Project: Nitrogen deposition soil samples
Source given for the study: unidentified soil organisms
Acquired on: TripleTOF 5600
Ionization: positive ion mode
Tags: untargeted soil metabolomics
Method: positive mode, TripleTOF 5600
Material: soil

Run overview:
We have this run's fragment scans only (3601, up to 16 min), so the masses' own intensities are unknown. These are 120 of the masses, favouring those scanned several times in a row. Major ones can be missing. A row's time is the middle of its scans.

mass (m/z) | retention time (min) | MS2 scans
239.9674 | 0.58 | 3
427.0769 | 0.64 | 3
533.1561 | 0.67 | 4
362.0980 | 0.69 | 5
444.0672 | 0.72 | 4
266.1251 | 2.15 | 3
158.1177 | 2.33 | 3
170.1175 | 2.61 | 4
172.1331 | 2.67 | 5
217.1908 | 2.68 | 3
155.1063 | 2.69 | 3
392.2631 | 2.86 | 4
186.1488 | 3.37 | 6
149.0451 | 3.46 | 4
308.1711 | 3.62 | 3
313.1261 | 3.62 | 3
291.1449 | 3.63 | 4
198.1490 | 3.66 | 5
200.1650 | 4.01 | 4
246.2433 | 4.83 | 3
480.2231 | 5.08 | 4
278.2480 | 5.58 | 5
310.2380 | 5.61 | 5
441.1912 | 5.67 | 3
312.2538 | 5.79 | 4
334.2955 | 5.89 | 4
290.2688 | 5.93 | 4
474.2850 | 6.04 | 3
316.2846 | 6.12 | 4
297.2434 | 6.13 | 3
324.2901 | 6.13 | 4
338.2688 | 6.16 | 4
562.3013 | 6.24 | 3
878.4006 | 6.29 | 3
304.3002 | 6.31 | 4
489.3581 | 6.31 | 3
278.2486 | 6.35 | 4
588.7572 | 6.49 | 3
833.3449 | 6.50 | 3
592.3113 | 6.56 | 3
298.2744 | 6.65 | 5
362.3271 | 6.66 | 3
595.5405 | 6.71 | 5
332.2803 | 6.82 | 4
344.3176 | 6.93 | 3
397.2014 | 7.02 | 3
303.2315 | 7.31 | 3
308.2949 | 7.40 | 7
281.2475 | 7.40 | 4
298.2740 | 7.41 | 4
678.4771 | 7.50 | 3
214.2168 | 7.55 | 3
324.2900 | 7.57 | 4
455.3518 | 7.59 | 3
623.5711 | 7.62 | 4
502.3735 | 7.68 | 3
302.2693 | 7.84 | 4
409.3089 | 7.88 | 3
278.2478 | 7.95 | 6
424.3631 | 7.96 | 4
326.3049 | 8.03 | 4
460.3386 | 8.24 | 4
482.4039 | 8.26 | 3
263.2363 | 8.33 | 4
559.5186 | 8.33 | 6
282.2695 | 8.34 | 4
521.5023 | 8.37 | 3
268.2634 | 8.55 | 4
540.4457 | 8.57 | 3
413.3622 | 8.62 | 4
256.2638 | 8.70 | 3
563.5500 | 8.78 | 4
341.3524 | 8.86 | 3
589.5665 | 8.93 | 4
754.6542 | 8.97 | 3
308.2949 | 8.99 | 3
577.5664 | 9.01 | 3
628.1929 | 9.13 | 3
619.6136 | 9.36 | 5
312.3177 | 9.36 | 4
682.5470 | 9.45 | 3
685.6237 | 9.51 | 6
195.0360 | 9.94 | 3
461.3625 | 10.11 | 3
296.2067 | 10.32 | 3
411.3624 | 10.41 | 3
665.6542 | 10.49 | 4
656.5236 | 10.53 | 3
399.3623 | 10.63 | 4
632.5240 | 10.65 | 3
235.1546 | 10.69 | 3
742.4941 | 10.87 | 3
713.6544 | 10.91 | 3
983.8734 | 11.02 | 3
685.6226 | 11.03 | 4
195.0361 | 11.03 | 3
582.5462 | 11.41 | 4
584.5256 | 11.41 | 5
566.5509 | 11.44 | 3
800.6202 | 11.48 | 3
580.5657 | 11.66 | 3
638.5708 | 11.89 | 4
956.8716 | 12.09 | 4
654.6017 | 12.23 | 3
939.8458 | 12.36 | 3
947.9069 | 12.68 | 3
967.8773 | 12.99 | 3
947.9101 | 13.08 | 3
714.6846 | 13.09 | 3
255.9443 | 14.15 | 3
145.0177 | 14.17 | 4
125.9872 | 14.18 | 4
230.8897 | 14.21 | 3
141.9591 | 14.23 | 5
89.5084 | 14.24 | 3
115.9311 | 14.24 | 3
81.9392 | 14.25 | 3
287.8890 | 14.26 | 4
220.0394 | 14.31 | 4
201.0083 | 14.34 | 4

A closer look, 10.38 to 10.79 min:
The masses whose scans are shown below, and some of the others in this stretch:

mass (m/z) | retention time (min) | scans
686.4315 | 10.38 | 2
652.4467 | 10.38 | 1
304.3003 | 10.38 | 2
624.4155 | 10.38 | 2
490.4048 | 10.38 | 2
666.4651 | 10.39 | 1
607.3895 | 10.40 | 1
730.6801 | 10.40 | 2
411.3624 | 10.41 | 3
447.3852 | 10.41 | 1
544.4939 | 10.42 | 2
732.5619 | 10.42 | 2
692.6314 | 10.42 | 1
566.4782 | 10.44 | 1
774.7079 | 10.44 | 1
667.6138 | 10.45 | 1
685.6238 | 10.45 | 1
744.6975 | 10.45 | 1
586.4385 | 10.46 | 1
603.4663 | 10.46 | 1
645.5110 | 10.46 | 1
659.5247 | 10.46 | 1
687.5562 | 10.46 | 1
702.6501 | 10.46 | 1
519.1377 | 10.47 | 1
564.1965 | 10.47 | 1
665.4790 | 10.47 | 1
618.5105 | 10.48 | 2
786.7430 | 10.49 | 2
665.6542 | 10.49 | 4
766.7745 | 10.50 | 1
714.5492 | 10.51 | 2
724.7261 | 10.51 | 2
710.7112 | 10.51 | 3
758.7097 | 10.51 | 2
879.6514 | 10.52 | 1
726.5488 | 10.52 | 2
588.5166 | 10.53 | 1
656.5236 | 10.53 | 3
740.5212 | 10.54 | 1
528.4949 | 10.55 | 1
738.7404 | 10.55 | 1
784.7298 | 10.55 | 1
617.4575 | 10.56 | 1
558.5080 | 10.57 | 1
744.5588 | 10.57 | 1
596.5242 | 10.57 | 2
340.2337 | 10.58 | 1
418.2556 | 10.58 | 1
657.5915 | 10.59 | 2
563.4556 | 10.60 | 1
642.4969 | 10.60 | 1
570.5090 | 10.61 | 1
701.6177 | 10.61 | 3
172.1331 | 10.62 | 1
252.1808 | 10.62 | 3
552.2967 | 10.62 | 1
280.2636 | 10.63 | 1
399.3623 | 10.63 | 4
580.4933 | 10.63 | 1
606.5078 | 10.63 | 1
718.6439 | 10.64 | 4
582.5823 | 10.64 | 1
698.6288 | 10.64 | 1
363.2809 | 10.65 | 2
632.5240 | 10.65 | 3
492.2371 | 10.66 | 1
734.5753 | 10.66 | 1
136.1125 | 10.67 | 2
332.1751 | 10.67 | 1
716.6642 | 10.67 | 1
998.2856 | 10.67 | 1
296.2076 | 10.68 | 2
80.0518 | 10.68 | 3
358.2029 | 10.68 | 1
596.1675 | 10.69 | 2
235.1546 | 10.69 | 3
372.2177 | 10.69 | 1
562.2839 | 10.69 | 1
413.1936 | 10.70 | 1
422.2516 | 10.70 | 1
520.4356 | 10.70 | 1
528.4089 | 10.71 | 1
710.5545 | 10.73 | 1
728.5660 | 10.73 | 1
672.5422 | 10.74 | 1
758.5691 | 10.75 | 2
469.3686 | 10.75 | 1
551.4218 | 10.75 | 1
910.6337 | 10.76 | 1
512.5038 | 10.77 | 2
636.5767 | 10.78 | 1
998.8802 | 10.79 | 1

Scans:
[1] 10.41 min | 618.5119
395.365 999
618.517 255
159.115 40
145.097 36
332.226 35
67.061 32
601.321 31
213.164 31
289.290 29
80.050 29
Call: Tentative composition C38H68NO5+. A better scan would help confirm this. (p = 0.79).
Peaks:
- 618.517 C38H68NO5+ (precursor)
- 395.365 C29H47+

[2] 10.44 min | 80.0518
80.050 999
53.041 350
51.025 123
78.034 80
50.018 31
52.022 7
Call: Ion formula C5H6N+; adduct and structure open.

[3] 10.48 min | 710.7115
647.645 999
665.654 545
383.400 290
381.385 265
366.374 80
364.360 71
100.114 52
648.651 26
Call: Tentative formulas, best first: C49H92NO+, score 0.20. Mass differences fit C2H7N to 665.654. Small ions: 100.114 C6H14N+.

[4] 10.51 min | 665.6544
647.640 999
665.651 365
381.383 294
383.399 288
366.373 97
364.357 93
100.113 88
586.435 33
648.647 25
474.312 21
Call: Ion C42H85N2O3+, likely [M+H]+ of C42H84N2O3; structure open.

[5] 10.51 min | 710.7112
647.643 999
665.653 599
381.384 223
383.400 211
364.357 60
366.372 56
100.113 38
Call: Tentative formulas, best first: C49H92NO+, score 0.16. Mass differences fit C2H7N to 665.653.

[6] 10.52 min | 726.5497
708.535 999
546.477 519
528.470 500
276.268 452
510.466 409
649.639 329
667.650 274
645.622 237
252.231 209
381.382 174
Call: Ion formula C41H76NO9+; adduct and structure open. (p = 0.99).
Peaks:
- 546.477 C31H64NO6+
- 276.268 C19H34N+
- 252.231 C16H30NO+

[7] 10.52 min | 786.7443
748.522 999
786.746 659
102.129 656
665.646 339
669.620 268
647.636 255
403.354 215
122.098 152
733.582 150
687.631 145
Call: Small ions: 122.098 C8H12N+, 102.129 C6H16N+.

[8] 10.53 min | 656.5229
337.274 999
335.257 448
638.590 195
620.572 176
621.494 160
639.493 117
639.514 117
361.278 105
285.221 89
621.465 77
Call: DG 38:7, C41H66O5, [M+NH4]+; diacylglycerol by its class-specific fragments.
Peaks:
- 621.494 C41H65O4+ (loss of H2O + NH3)
- 361.278 C23H37O3+
- 337.274 C21H37O3+
- 335.257 C21H35O3+
- 285.221 C20H29O+

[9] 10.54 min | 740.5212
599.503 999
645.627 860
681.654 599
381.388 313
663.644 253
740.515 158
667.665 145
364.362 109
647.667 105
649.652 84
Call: Fragments are those of a phosphatidylethanolamine. Mass fits PE 36:4, C41H74NO8P, as [M+H]+.
Peaks:
- 599.503 C39H67O4+
- 364.362 C24H46NO+

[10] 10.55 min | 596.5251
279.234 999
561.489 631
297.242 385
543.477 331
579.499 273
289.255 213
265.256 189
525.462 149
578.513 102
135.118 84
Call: Tentative composition C36H70NO5+. A better scan would help confirm this. (p = 0.75).
Peaks:
- 579.499 C36H67O5+ (loss of NH3)
- 578.513 C36H68NO4+ (loss of H2O)
- 561.489 C36H65O4+ (loss of H2O + NH3)
- 543.477 C36H63O3+ (loss of 2 H2O + NH3)
- 297.242 C18H33O3+
- 289.255 C20H33O+
- 279.234 C18H31O2+
- 135.118 C10H15+

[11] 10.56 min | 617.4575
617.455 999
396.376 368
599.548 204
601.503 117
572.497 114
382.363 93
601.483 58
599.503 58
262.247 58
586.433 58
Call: Tentative composition C36H66KO5+. This ion alone may not settle the call.

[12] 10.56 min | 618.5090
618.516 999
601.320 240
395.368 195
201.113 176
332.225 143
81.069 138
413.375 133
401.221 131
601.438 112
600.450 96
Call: Tentative composition C38H68NO5+. A better scan would help confirm this.

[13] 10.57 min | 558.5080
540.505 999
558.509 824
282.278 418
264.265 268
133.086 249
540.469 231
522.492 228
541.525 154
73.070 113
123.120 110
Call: Tentatively the lipid Cer 33:0;O4 (C33H67NO5, [M+H]+). (p = 0.53).
Peaks:
- 558.509 C33H68NO5+ (precursor)
- 540.505 C33H66NO4+ (loss of H2O)
- 522.492 C33H64NO3+ (loss of 2 H2O)
- 282.278 C18H36NO+

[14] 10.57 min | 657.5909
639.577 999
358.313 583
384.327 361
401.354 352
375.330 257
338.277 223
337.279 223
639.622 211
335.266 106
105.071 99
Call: Small ions: 105.071 C8H9+.

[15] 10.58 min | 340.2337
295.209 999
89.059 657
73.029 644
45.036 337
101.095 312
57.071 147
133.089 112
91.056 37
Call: Ion C15H34NO7+, likely [M+NH4]+ of C15H30O7; structure open.

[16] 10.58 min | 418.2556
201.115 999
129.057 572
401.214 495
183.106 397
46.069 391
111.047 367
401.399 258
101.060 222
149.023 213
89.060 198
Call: Tentative formulas, best first: C19H36N3O7+, score 0.43. Small ions: 89.060 C4H9O2+.

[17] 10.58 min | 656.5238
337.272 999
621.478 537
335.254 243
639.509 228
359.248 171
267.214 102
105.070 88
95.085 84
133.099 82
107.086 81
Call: Tentative composition C41H70NO5+.
Peaks:
- 337.272 C21H37O3+
- 267.214 C20H27+
- 107.086 C8H11+
- 105.070 C8H9+
- 95.085 C7H11+

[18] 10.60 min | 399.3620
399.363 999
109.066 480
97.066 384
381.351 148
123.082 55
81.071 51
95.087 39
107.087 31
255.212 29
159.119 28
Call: [M+H]+ of C28H46O; best candidate, uncertain: campest-4-en-3-one, CC(C)C(C)CCC(C)C1CCC2C3CCC4=CC(=O)CCC4(C)C3CCC12C. (p = 0.69).
Chance of each structure for C28H46O [M+H]+:
- campest-4-en-3-one, CC(C)C(C)CCC(C)C1CCC2C3CCC4=CC(=O)CCC4(C)C3CCC12C: 69%
- CCC(C)CCCC(C)C1CCC2C3CCC4=CC(=O)CCC4(C)C3CCC12C: 3%
- not listed: 28%
Peaks:
- 399.363 C28H47O+ (precursor)
- 381.351 C28H45+ (loss of H2O)
- 255.212 C19H27+
- 159.119 C12H15+
- 123.082 C8H11O+
- 109.066 C7H9O+
- 107.087 C8H11+
- 97.066 C6H9O+
- 95.087 C7H11+
- 81.071 C6H9+

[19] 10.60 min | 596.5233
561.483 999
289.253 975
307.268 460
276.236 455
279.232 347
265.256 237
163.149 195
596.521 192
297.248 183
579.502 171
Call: Tentative composition C36H70NO5+. (p = 0.64).
Peaks:
- 596.521 C36H70NO5+ (precursor)
- 579.502 C36H67O5+ (loss of NH3)
- 289.253 C20H33O+
- 279.232 C18H31O2+
- 265.256 C18H33O+
- 163.149 C12H19+

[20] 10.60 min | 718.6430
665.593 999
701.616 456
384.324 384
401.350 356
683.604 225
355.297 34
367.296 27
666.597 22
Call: Ion C44H84N3O4+, likely [M+NH4]+ of C44H80N2O4; structure open. (p = 0.72).
Peaks:
- 701.616 C44H81N2O4+ (loss of NH3)
- 683.604 C44H79N2O3+ (loss of H2O + NH3)
- 384.324 C21H42N3O3+

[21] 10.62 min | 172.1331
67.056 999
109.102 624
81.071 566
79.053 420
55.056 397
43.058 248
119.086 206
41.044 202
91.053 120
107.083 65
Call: Ion formula C9H18NO2+; adduct and structure open. A better scan would help confirm this. Some main peaks are unassigned, so the spectrum may be mixed.

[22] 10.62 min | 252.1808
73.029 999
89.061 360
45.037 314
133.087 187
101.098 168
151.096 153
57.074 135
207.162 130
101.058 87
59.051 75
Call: [M+NH4]+ of C11H22O5; best candidate, uncertain: 2-[2-(2-butoxyethoxy)ethoxy]ethyl formate, CCCCOCCOCCOCCOC=O. (p = 0.53). Likely class: Carboxylic acids and derivatives.
Chance of each structure for C11H22O5 [M+NH4]+:
- 2-[2-(2-butoxyethoxy)ethoxy]ethyl formate, CCCCOCCOCCOCCOC=O: 53%
- not listed: 47%
Peaks:
- 207.162 C10H23O4+ (loss of CH3NO)
- 151.096 C6H15O4+
- 133.087 C6H13O3+
- 101.098 C6H13O+
- 89.061 C4H9O2+
- 73.029 C3H5O2+

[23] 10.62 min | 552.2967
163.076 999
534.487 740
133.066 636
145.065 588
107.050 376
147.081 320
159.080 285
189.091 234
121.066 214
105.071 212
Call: Ion C32H42NO7+, likely [M+NH4]+ of C32H38O7; structure open. (p = 0.71).
Peaks:
- 189.091 C12H13O2+
- 163.076 C10H11O2+
- 159.080 C11H11O+
- 147.081 C10H11O+
- 145.065 C10H9O+
- 133.066 C9H9O+
- 121.066 C8H9O+
- 107.050 C7H7O+
- 105.071 C8H9+

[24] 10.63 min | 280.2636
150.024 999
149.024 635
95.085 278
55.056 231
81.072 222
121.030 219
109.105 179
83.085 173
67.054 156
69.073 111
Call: Tentative composition C18H34NO+. May be an in-source fragment. Some main peaks are unassigned, so the spectrum may be mixed.

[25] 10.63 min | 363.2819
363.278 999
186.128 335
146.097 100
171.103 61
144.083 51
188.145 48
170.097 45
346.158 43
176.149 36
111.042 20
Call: [M+H]+ of C25H34N2; best candidate, uncertain: Bis(2,6-diisopropylphenyl)carbodiimide, CC(C)c1cccc(C(C)C)c1N=C=Nc1c(C(C)C)cccc1C(C)C. (p = 0.56).
Chance of each structure for C25H34N2 [M+H]+:
- Bis(2,6-diisopropylphenyl)carbodiimide, CC(C)c1cccc(C(C)C)c1N=C=Nc1c(C(C)C)cccc1C(C)C: 56%
- N,N'-bis[2,3-di(propan-2-yl)phenyl]methanediimine, CC(C)c1cccc(N=C=Nc2cccc(C(C)C)c2C(C)C)c1C(C)C: 4%
- CC(C)c1ccc(N=C=Nc2c(C(C)C)cccc2C(C)C)c(C(C)C)c1: 4%
- not listed: 36%
Peaks:
- 363.278 C25H35N2+ (precursor)
- 188.145 C13H18N+
- 186.128 C13H16N+
- 170.097 C12H12N+
- 146.097 C10H12N+

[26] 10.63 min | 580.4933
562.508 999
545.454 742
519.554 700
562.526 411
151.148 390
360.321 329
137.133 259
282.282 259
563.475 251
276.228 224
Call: Elutes with scan 13, and together they fit one molecule, C33H67NO5, as [M+H]+ there and [M+Na]+ here. The ion is then C33H67NNaO5+.

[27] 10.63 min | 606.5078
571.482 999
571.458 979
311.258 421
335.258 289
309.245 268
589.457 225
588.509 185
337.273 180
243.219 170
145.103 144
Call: Ion formula C37H68NO5+; adduct and structure open.

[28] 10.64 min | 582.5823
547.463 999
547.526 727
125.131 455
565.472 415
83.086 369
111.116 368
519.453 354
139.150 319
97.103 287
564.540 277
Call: Small ions: 111.116 C8H15+, 97.103 C7H13+, 83.086 C6H11+.

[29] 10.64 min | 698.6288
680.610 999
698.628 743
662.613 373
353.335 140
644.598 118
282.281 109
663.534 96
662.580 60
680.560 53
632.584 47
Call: Tentative composition C42H84NO6+. A better scan would help confirm this.

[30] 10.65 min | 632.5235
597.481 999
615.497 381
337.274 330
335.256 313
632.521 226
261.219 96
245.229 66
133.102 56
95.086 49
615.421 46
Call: Ion formula C39H70NO5+; adduct and structure open. (p = 1.00). Likely class: Glycerolipids.
Peaks:
- 632.521 C39H70NO5+ (precursor)
- 615.497 C39H67O5+ (loss of NH3)
- 337.274 C21H37O3+
- 335.256 C21H35O3+
- 245.229 C18H29+
- 133.102 C10H13+
- 95.086 C7H11+

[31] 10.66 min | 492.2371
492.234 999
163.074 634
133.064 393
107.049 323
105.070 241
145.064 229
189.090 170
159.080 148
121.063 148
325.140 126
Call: Ion formula C29H34NO6+; adduct and structure open. (p = 0.99).
Peaks:
- 492.234 C29H34NO6+ (precursor)
- 189.090 C12H13O2+
- 159.080 C11H11O+
- 145.064 C10H9O+
- 133.064 C9H9O+
- 107.049 C7H7O+
- 105.070 C8H9+

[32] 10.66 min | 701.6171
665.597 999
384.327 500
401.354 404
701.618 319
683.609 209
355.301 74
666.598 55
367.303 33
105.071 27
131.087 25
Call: [M+H]+ of C44H80N2O4; a weak lead is CCCCCCC(O)CCCCCCCCCCC(=O)NCc1cccc(CNC(=O)CCCCCCCCCCC(O)CCCCCC)c1 or something close to it. (p = 0.55). Likely class: Fatty Acyls.
Peaks:
- 701.618 C44H81N2O4+ (precursor)
- 683.609 C44H79N2O3+ (loss of H2O)
- 665.597 C44H77N2O2+ (loss of 2 H2O)
- 401.354 C26H45N2O+
- 384.327 C26H42NO+
- 355.301 C25H39O+

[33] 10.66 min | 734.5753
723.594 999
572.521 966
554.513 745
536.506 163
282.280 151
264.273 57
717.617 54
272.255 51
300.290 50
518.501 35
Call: Tentative composition C40H80NO10+. (p = 0.58). Likely class: Sphingolipids.
Peaks:
- 554.513 C34H68NO4+
- 536.506 C34H66NO3+
- 300.290 C18H38NO2+
- 282.280 C18H36NO+

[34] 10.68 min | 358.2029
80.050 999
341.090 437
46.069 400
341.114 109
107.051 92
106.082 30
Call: Tentative composition C21H28NO4+. (p = 0.52).
Chance of each structure for C21H27NO4 [M+H]+:
- CCCC(CC(=O)CC(=O)CCc1ccc(O)c(OC)c1)c1cc[nH]c1: 11%
- not listed: 89%
Peaks:
- 80.050 C5H6N+

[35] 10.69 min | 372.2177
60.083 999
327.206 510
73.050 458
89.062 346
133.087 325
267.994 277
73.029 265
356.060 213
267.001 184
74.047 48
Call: Ion formula C22H30NO4+; adduct and structure open. This ion alone may not settle the call. Some main peaks are unassigned, so the spectrum may be mixed.

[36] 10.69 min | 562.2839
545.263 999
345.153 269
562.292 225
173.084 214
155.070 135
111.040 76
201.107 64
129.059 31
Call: Tentative composition C26H44NO12+. (p = 0.69).
Peaks:
- 562.292 C26H44NO12+ (precursor)
- 545.263 C26H41O12+ (loss of NH3)
- 345.153 C16H25O8+
- 155.070 C8H11O3+

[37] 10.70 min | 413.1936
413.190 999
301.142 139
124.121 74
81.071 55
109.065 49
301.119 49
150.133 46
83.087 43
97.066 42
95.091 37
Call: Small ions: 83.087 C6H11+, 81.071 C6H9+.

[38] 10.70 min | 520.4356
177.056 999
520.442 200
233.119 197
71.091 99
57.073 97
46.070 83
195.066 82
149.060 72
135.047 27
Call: Ion C32H58NO4+, likely [M+NH4]+ of C32H54O4; structure open. (p = 0.91).
Peaks:
- 520.442 C32H58NO4+ (precursor)
- 233.119 C14H17O3+
- 195.066 C10H11O4+
- 177.056 C10H9O3+
- 149.060 C9H9O2+

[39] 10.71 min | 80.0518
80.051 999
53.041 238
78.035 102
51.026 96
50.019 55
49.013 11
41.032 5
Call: Ion formula C5H6N+; adduct and structure open.

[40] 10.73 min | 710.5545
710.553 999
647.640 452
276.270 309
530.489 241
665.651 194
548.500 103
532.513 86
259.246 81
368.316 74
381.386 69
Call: Ion formula C41H76NO8+; adduct and structure open.

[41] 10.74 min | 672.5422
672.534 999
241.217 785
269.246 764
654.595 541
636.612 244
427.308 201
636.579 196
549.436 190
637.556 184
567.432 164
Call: Unknown.

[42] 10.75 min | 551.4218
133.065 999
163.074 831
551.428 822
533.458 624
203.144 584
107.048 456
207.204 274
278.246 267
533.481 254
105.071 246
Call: Small ions: 105.071 C8H9+.

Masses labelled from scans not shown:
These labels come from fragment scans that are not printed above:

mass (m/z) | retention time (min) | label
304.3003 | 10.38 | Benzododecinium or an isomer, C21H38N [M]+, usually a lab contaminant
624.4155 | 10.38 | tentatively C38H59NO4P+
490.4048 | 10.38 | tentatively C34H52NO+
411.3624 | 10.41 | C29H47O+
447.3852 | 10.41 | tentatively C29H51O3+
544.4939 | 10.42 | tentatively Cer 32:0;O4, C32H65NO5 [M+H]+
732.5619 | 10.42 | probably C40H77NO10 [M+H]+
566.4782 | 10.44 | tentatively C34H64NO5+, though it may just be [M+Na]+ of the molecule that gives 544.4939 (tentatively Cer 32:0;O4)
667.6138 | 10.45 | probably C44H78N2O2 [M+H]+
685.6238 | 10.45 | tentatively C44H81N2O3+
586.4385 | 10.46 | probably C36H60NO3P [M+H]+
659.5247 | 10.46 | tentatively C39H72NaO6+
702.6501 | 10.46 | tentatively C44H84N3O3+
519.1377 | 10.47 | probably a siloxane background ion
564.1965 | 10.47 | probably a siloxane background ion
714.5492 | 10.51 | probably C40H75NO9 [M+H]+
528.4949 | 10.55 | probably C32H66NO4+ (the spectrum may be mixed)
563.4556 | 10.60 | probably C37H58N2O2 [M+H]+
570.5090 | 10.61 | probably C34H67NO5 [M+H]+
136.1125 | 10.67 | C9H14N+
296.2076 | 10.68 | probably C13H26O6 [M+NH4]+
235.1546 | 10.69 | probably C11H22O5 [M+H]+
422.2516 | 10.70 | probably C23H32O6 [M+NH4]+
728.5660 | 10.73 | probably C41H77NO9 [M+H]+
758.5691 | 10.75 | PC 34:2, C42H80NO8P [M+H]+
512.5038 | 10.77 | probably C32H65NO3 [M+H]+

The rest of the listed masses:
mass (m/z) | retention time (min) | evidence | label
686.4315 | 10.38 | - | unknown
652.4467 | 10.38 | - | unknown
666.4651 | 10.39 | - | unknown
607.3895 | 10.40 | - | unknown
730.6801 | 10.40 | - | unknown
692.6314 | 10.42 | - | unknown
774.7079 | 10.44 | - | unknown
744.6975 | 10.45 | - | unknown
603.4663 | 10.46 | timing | probably [M+NH4]+ of the molecule that gives 586.4385 (C36H60NO3P)
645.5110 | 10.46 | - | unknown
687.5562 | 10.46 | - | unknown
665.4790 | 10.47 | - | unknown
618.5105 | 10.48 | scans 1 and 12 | tentatively C38H68NO5+
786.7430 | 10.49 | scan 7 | unknown
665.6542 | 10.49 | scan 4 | probably C42H84N2O3 [M+H]+
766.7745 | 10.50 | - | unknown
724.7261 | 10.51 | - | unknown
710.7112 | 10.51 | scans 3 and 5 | unknown
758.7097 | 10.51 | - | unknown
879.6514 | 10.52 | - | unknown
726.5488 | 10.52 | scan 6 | C41H76NO9+
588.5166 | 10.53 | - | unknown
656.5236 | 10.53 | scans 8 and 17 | DG 38:7, C41H66O5 [M+NH4]+
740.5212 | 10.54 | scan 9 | PE 36:4, C41H74NO8P [M+H]+
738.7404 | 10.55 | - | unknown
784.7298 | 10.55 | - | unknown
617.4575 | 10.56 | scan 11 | tentatively C36H66KO5+
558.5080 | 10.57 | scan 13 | tentatively Cer 33:0;O4, C33H67NO5 [M+H]+
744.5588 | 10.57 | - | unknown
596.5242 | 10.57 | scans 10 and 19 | tentatively C36H70NO5+
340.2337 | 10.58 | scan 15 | probably C15H30O7 [M+NH4]+
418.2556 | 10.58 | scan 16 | unknown
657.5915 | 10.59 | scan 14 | unknown
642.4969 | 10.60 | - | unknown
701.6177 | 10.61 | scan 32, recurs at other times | tentatively CCCCCCC(O)CCCCCCCCCCC(=O)NCc1cccc(CNC(=O)CCCCCCCCCCC(O)CCCCCC)c1 or an isomer, C44H80N2O4 [M+H]+, usually a lab contaminant (perhaps background, or a peak's tail)
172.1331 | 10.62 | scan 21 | probably C9H18NO2+ (the spectrum may be mixed)
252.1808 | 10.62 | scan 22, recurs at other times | tentatively 2-[2-(2-butoxyethoxy)ethoxy]ethyl formate, C11H22O5 [M+NH4]+, usually a lab contaminant (perhaps background, or a peak's tail)
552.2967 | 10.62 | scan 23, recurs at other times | probably C32H38O7 [M+NH4]+ (perhaps background, or a peak's tail)
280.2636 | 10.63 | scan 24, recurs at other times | tentatively C18H34NO+ (the spectrum may be mixed) (perhaps background, or a peak's tail)
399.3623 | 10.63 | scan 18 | tentatively campest-4-en-3-one, C28H46O [M+H]+
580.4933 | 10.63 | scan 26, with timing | probably [M+Na]+ of the molecule that gives 558.5080 (tentatively Cer 33:0;O4)
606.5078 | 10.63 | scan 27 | probably C37H68NO5+
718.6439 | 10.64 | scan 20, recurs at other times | probably C44H80N2O4 [M+NH4]+ (perhaps background, or a peak's tail)
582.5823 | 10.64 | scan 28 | unknown
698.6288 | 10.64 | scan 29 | tentatively C42H84NO6+
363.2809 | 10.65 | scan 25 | tentatively Bis(2,6-diisopropylphenyl)carbodiimide, C25H34N2 [M+H]+, usually a lab contaminant
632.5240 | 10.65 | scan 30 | C39H70NO5+
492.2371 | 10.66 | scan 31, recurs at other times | C29H34NO6+ (perhaps background, or a peak's tail)
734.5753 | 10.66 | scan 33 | tentatively C40H80NO10+
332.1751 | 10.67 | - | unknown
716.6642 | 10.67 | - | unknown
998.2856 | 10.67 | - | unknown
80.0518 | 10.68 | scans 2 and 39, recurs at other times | probably C5H6N+ (perhaps background, or a peak's tail)
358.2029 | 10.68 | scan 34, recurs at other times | tentatively C21H28NO4+ (perhaps background, or a peak's tail)
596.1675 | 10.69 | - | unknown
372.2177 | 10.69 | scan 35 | probably C22H30NO4+ (the spectrum may be mixed)
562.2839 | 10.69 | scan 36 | tentatively C26H44NO12+
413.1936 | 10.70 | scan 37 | unknown
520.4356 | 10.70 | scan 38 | probably C32H54O4 [M+NH4]+
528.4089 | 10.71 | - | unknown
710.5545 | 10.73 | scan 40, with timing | probably [M+H-H2O]+ of the molecule that gives 728.5660 (C41H77NO9)
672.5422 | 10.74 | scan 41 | unknown
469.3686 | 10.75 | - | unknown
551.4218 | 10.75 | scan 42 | unknown
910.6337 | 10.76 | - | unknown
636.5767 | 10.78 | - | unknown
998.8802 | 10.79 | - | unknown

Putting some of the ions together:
- At 10.46 min, 2 masses probably come from one molecule, C36H60NO3P: 586.4385 [M+H]+ and 603.4663 [M+NH4]+.
- At 10.57 min, 2 masses probably come from one molecule, tentatively Cer 33:0;O4 (C33H67NO5): 558.5080 [M+H]+ and 580.4933 [M+Na]+.
- At 10.73 min, 2 masses probably come from one molecule, C41H77NO9: 728.5660 [M+H]+ and 710.5545 [M+H-H2O]+.